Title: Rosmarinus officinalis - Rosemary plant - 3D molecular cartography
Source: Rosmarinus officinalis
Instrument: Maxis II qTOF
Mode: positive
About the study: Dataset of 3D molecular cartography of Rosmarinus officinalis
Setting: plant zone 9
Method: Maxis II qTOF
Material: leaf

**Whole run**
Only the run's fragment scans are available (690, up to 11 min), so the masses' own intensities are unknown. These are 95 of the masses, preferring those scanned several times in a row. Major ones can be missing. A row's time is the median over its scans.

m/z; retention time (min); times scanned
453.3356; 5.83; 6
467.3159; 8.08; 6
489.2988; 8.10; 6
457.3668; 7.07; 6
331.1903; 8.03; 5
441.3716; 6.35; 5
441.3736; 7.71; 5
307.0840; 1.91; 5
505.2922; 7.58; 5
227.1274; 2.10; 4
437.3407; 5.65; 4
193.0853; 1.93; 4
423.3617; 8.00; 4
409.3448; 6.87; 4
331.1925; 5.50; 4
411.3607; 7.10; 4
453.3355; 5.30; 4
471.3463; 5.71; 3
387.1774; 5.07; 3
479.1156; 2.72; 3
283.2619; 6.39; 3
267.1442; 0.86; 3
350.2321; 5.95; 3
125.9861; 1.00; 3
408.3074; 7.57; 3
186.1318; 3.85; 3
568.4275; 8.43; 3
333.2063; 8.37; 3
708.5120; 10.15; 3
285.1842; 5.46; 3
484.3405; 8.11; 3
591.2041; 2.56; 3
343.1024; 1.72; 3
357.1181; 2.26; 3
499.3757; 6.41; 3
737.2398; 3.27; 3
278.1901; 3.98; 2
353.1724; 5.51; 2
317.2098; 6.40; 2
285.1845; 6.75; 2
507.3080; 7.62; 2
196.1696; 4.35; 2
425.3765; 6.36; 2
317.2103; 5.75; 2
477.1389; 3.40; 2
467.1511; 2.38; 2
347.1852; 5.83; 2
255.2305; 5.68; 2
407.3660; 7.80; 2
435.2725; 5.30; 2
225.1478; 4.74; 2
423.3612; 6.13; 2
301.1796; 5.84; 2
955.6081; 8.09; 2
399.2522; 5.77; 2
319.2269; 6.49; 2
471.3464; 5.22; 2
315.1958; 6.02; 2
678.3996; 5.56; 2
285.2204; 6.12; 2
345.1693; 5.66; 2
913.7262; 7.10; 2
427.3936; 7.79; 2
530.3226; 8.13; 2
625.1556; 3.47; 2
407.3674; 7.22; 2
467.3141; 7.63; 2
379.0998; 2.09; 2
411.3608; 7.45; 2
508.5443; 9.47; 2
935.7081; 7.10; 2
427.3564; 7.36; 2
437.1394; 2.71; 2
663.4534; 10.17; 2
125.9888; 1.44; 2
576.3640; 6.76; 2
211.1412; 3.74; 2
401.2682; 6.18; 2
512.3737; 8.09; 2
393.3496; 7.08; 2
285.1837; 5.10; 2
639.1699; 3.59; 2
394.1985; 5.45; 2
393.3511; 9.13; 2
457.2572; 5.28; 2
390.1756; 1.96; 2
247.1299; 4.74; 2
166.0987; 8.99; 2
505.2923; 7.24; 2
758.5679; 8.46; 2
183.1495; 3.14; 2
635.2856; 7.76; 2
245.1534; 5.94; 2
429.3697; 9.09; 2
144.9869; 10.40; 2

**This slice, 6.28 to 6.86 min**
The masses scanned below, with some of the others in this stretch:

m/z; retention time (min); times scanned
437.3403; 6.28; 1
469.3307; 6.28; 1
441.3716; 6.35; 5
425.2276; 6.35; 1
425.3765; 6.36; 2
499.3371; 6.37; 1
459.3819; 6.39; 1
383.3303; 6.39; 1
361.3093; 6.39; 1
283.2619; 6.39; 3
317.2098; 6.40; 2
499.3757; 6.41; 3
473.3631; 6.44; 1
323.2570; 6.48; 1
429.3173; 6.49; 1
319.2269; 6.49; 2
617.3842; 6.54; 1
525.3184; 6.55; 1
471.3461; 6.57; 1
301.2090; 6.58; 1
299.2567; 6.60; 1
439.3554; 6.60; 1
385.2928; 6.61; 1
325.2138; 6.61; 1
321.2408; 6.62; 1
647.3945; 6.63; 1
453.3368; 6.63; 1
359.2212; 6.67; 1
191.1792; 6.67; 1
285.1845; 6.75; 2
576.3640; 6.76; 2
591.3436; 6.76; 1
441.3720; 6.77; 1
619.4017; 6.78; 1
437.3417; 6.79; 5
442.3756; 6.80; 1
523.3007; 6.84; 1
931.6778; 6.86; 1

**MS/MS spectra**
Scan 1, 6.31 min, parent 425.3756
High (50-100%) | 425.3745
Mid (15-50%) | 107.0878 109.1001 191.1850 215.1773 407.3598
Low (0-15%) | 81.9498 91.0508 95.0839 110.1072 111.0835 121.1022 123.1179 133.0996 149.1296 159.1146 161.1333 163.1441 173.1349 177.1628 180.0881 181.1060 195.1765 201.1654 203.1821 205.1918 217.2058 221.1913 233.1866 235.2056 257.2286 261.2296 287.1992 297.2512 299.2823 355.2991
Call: Tentative composition C30H49O+.

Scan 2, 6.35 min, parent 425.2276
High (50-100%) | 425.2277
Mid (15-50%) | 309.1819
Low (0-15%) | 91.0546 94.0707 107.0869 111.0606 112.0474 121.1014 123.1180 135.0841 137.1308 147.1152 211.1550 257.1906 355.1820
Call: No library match. Formula: undetermined. Small ions: 121.1014 C9H13+, 91.0546 C7H7+.

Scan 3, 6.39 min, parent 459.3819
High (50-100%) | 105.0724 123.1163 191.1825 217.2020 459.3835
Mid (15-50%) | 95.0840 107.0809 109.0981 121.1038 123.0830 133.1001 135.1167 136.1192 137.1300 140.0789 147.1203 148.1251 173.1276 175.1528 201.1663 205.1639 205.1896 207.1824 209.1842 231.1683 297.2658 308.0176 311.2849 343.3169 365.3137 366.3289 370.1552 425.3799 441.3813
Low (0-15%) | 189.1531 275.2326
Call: The ion is C30H51O3+. Much of the strong signal is not assigned to this ion.

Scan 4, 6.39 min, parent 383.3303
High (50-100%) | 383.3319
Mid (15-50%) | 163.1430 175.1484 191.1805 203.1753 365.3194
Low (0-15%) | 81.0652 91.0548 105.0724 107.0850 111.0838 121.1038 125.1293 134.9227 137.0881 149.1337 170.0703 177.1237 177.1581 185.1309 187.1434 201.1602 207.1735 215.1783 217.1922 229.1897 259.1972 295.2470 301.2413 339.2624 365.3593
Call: The ion is C27H43O+.

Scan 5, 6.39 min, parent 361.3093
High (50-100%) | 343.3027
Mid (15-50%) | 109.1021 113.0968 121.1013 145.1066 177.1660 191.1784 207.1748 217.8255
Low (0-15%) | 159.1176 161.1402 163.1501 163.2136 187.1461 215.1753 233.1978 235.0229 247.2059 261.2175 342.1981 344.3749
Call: Tentative composition C24H41O2+.

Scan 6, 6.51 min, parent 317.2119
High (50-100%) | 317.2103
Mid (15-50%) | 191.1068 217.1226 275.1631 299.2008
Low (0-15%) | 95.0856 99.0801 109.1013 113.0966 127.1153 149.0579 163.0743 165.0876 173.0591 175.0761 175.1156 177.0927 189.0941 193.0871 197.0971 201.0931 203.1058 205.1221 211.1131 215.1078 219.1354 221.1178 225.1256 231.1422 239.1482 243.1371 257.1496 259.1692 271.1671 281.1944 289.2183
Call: The ion is C20H29O3+.
Assigned peaks: 317.2103 = C20H29O3+ (precursor); 299.2008 = C20H27O2+ (H2O lost); 275.1631 = C17H23O3+ (C3H6 lost); 271.1671 = C18H23O2+ (C2H6O lost); 259.1692 = C17H23O2+ (C3H6O lost); 243.1371 = C16H19O2+ (C4H10O lost); 221.1178 = C13H17O3+ (C7H12 lost); 217.1226 = C14H17O2+ (C6H12O lost); 205.1221 = C13H17O2+ (C7H12O lost); 203.1058 = C13H15O2+ (C7H14O lost); 191.1068 = C12H15O2+ (C8H14O lost); 173.0591 = C11H9O2+ (C9H20O lost); 163.0743 = C10H11O2+ (C10H18O lost); 113.0966 = C7H13O+; 109.1013 = C8H13+; 99.0801 = C6H11O+; 95.0856 = C7H11+

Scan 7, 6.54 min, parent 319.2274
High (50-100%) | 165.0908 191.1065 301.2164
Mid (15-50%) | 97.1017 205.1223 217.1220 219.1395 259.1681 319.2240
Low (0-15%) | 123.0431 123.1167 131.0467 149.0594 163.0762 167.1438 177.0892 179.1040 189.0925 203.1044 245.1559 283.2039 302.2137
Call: Likely formula C20H30O3 ([M+H]+, ion C20H31O3+). Likely class: Prenol lipids.
Structure candidates for C20H30O3 [M+H]+, most likely first: Demethylsalvicanol, CC(C)c1cc2c(c(O)c1O)CC1(O)CCCC(C)(C)C1CC2 (0.06); 11,20-dihydroxyferruginol, CC(C)c1cc2c(c(O)c1O)C1(CO)CCCC(C)(C)C1CC2 (0.05); other (0.89)
Assigned peaks: 319.2240 = C20H31O3+ (precursor); 301.2164 = C20H29O2+ (H2O lost); 259.1681 = C17H23O2+ (C3H8O lost); 217.1220 = C14H17O2+ (C6H14O lost); 205.1223 = C13H17O2+ (C7H14O lost); 191.1065 = C12H15O2+ (C8H16O lost); 165.0908 = C10H13O2+ (C10H18O lost); 149.0594 = C9H9O2+ (C11H22O lost); 123.1167 = C9H15+ (C11H16O3 lost); 97.1017 = C7H13+

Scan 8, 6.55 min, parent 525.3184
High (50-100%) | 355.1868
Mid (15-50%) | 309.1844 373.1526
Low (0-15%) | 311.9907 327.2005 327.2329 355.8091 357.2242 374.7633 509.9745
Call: Tentative composition C30H46NaO6+.
Assigned peaks: 357.2242 = C17H34NaO6+ (C13H12 lost); 355.1868 = C20H28NaO4+ (C10H18O2 lost); 327.2329 = C22H31O2+ (C8H15NaO4 lost); 309.1844 = C21H25O2+

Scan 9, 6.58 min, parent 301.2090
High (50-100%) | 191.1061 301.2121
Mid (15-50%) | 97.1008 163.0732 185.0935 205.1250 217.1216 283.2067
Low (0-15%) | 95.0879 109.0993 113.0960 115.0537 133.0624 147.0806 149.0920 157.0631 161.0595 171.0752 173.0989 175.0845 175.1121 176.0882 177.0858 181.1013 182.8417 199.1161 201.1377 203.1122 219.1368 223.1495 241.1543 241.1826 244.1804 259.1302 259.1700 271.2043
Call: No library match. Formula: undetermined. Small ions: 171.0752 C7H11N2O3+, 97.1008 C7H13+.

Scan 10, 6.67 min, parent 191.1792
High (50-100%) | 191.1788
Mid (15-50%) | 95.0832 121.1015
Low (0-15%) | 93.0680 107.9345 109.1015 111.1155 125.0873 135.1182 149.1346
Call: The ion is C14H23+. A better scan would help confirm this.

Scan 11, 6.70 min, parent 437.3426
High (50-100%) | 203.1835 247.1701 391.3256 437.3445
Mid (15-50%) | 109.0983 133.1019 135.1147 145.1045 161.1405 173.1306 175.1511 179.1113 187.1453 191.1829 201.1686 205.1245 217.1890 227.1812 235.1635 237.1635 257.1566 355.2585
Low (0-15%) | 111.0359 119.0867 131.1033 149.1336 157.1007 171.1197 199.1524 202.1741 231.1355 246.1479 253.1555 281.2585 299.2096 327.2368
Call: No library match. Formula: undetermined. Small ions: 157.1007 C12H13+.

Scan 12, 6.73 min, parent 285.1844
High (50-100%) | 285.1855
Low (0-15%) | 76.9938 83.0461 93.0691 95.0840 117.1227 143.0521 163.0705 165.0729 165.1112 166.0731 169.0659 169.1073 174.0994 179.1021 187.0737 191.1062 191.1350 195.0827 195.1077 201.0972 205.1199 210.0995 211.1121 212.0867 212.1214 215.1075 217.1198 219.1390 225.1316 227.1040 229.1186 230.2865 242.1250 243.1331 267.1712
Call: Tentative composition C19H25O2+.

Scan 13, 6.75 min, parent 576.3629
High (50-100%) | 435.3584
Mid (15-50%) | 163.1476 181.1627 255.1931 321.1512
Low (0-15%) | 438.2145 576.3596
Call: Tentative composition C29H55NO8P+. A better scan would help confirm this.
Assigned peaks: 576.3596 = C29H55NO8P+ (precursor); 435.3584 = C24H52O4P+ (C5H3NO4 lost); 163.1476 = C12H19+

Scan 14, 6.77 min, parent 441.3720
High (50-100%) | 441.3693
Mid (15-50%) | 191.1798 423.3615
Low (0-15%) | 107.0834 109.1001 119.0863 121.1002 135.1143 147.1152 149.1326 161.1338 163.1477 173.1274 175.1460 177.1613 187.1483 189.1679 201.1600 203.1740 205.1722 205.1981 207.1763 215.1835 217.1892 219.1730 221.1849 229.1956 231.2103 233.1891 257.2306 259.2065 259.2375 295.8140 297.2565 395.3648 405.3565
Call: The ion is C30H49O2+. Likely class: Prenol lipids.
Structure candidates, most likely first: soyasapogenol B, CC1(C)CC(O)C2(C)CCC3(C)C(=CCC4C5(C)CCC(O)C(C)(CO)C5CCC43C)C2C1 as [M+H-H2O]+ (0.10); Betulinaldehyde, C=C(C)C1CCC2(C=O)CCC3(C)C(CCC4C5(C)CCC(O)C(C)(C)C5CCC43C)C12 as [M+H]+ (0.07); C=C(C)C1CCC2(C)C(=O)CC3(C)C(CCC4C5(C)CCC(O)C(C)(C)C5CCC43C)C12 as [M+H]+ (0.06); Soyaspongenol C, CC1(C)C=CC2(C)CCC3(C)C(=CCC4C5(C)CCC(O)C(C)(CO)C5CCC43C)C2C1 as [M+H]+ (0.04); other (0.73)
Assigned peaks: 441.3693 = C30H49O2+ (precursor); 423.3615 = C30H47O+ (H2O lost); 395.3648 = C29H47+ (CH2O2 lost); 297.2565 = C22H33+ (C8H16O2 lost); 259.2065 = C18H27O+ (C12H22O lost); 233.1891 = C16H25O+; 231.2103 = C17H27+; 229.1956 = C17H25+; 219.1730 = C15H23O+; 191.1798 = C14H23+; 187.1483 = C14H19+; 163.1477 = C12H19+; 149.1326 = C11H17+; 121.1002 = C9H13+; 109.1001 = C8H13+

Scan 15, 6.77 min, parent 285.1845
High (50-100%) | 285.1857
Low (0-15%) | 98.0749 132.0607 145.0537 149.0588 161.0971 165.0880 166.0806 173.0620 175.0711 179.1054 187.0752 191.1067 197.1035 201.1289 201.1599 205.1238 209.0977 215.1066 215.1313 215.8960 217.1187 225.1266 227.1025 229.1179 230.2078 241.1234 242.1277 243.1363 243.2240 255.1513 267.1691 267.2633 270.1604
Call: The ion is C19H25O2+. A better scan would help confirm this.

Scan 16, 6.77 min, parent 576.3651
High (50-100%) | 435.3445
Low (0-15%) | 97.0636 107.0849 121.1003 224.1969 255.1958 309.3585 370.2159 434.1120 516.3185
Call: Fragments are those of a phosphatidylethanolamine. Mass fits PE 24:2, C29H54NO8P, as [M+H]+.
Assigned peaks: 435.3445 = C27H47O4+ (C2H8NO4P lost); 255.1958 = C15H27O3+; 121.1003 = C9H13+; 107.0849 = C8H11+; 97.0636 = C6H9O+

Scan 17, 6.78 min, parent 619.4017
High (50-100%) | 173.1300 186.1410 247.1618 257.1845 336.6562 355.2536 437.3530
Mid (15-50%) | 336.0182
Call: Tentative composition C39H55O6+. A better scan would help confirm this.

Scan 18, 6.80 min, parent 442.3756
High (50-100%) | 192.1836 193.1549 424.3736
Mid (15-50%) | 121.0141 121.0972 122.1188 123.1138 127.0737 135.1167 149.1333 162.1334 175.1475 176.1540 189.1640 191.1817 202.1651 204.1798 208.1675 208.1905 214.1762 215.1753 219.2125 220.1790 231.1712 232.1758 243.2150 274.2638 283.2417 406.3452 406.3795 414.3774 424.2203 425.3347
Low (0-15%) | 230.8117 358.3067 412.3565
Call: Tentative composition C30H49O2+. The selected precursor is its M+1 isotope peak.

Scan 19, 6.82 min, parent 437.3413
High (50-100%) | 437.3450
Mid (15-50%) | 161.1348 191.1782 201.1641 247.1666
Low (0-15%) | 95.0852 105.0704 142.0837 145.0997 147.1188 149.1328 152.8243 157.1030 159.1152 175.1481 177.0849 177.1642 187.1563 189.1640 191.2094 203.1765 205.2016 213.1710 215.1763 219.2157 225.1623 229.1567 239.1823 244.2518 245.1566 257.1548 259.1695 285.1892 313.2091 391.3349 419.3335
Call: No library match. Formula: undetermined. Neutral losses: CH2O2 to 391.3349. Small ions: 149.1328 C11H17+, 105.0704 C8H9+, 95.0852 C7H11+.

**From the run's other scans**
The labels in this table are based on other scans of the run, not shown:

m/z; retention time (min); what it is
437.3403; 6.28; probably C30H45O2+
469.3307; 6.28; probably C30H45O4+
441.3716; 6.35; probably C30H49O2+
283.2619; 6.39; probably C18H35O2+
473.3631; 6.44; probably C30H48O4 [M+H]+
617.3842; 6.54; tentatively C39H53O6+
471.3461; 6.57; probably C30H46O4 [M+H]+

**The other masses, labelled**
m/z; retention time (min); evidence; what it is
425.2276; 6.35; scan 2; not assigned
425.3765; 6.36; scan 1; tentatively C30H49O+
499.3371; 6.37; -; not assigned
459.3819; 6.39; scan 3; probably C30H51O3+ (the spectrum may be mixed)
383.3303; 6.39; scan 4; probably C27H43O+
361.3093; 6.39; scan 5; tentatively C24H41O2+
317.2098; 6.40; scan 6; C20H29O3+
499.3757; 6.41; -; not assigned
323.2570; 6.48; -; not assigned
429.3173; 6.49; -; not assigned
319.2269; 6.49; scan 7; probably C20H30O3 [M+H]+
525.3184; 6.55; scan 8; tentatively C30H46NaO6+
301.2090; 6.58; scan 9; not assigned
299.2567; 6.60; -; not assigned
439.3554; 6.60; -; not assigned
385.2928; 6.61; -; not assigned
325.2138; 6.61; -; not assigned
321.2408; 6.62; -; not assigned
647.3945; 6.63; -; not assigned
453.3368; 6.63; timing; probably [M+H-H2O]+ of the molecule that gives 471.3461 (C30H46O4)
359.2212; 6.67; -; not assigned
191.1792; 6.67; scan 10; probably C14H23+
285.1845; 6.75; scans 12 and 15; tentatively C19H25O2+
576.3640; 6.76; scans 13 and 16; PE 24:2, C29H54NO8P [M+H]+
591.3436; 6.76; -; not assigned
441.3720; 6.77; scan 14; C30H49O2+
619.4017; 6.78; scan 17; tentatively C39H55O6+
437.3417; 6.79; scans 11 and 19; not assigned
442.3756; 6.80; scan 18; perhaps an isotope peak of C30H49O2+
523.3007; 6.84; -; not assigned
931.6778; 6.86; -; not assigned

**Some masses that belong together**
- At 6.57 min, 2 masses probably come from one molecule, C30H46O4: 471.3461 [M+H]+ and 453.3368 [M+H-H2O]+.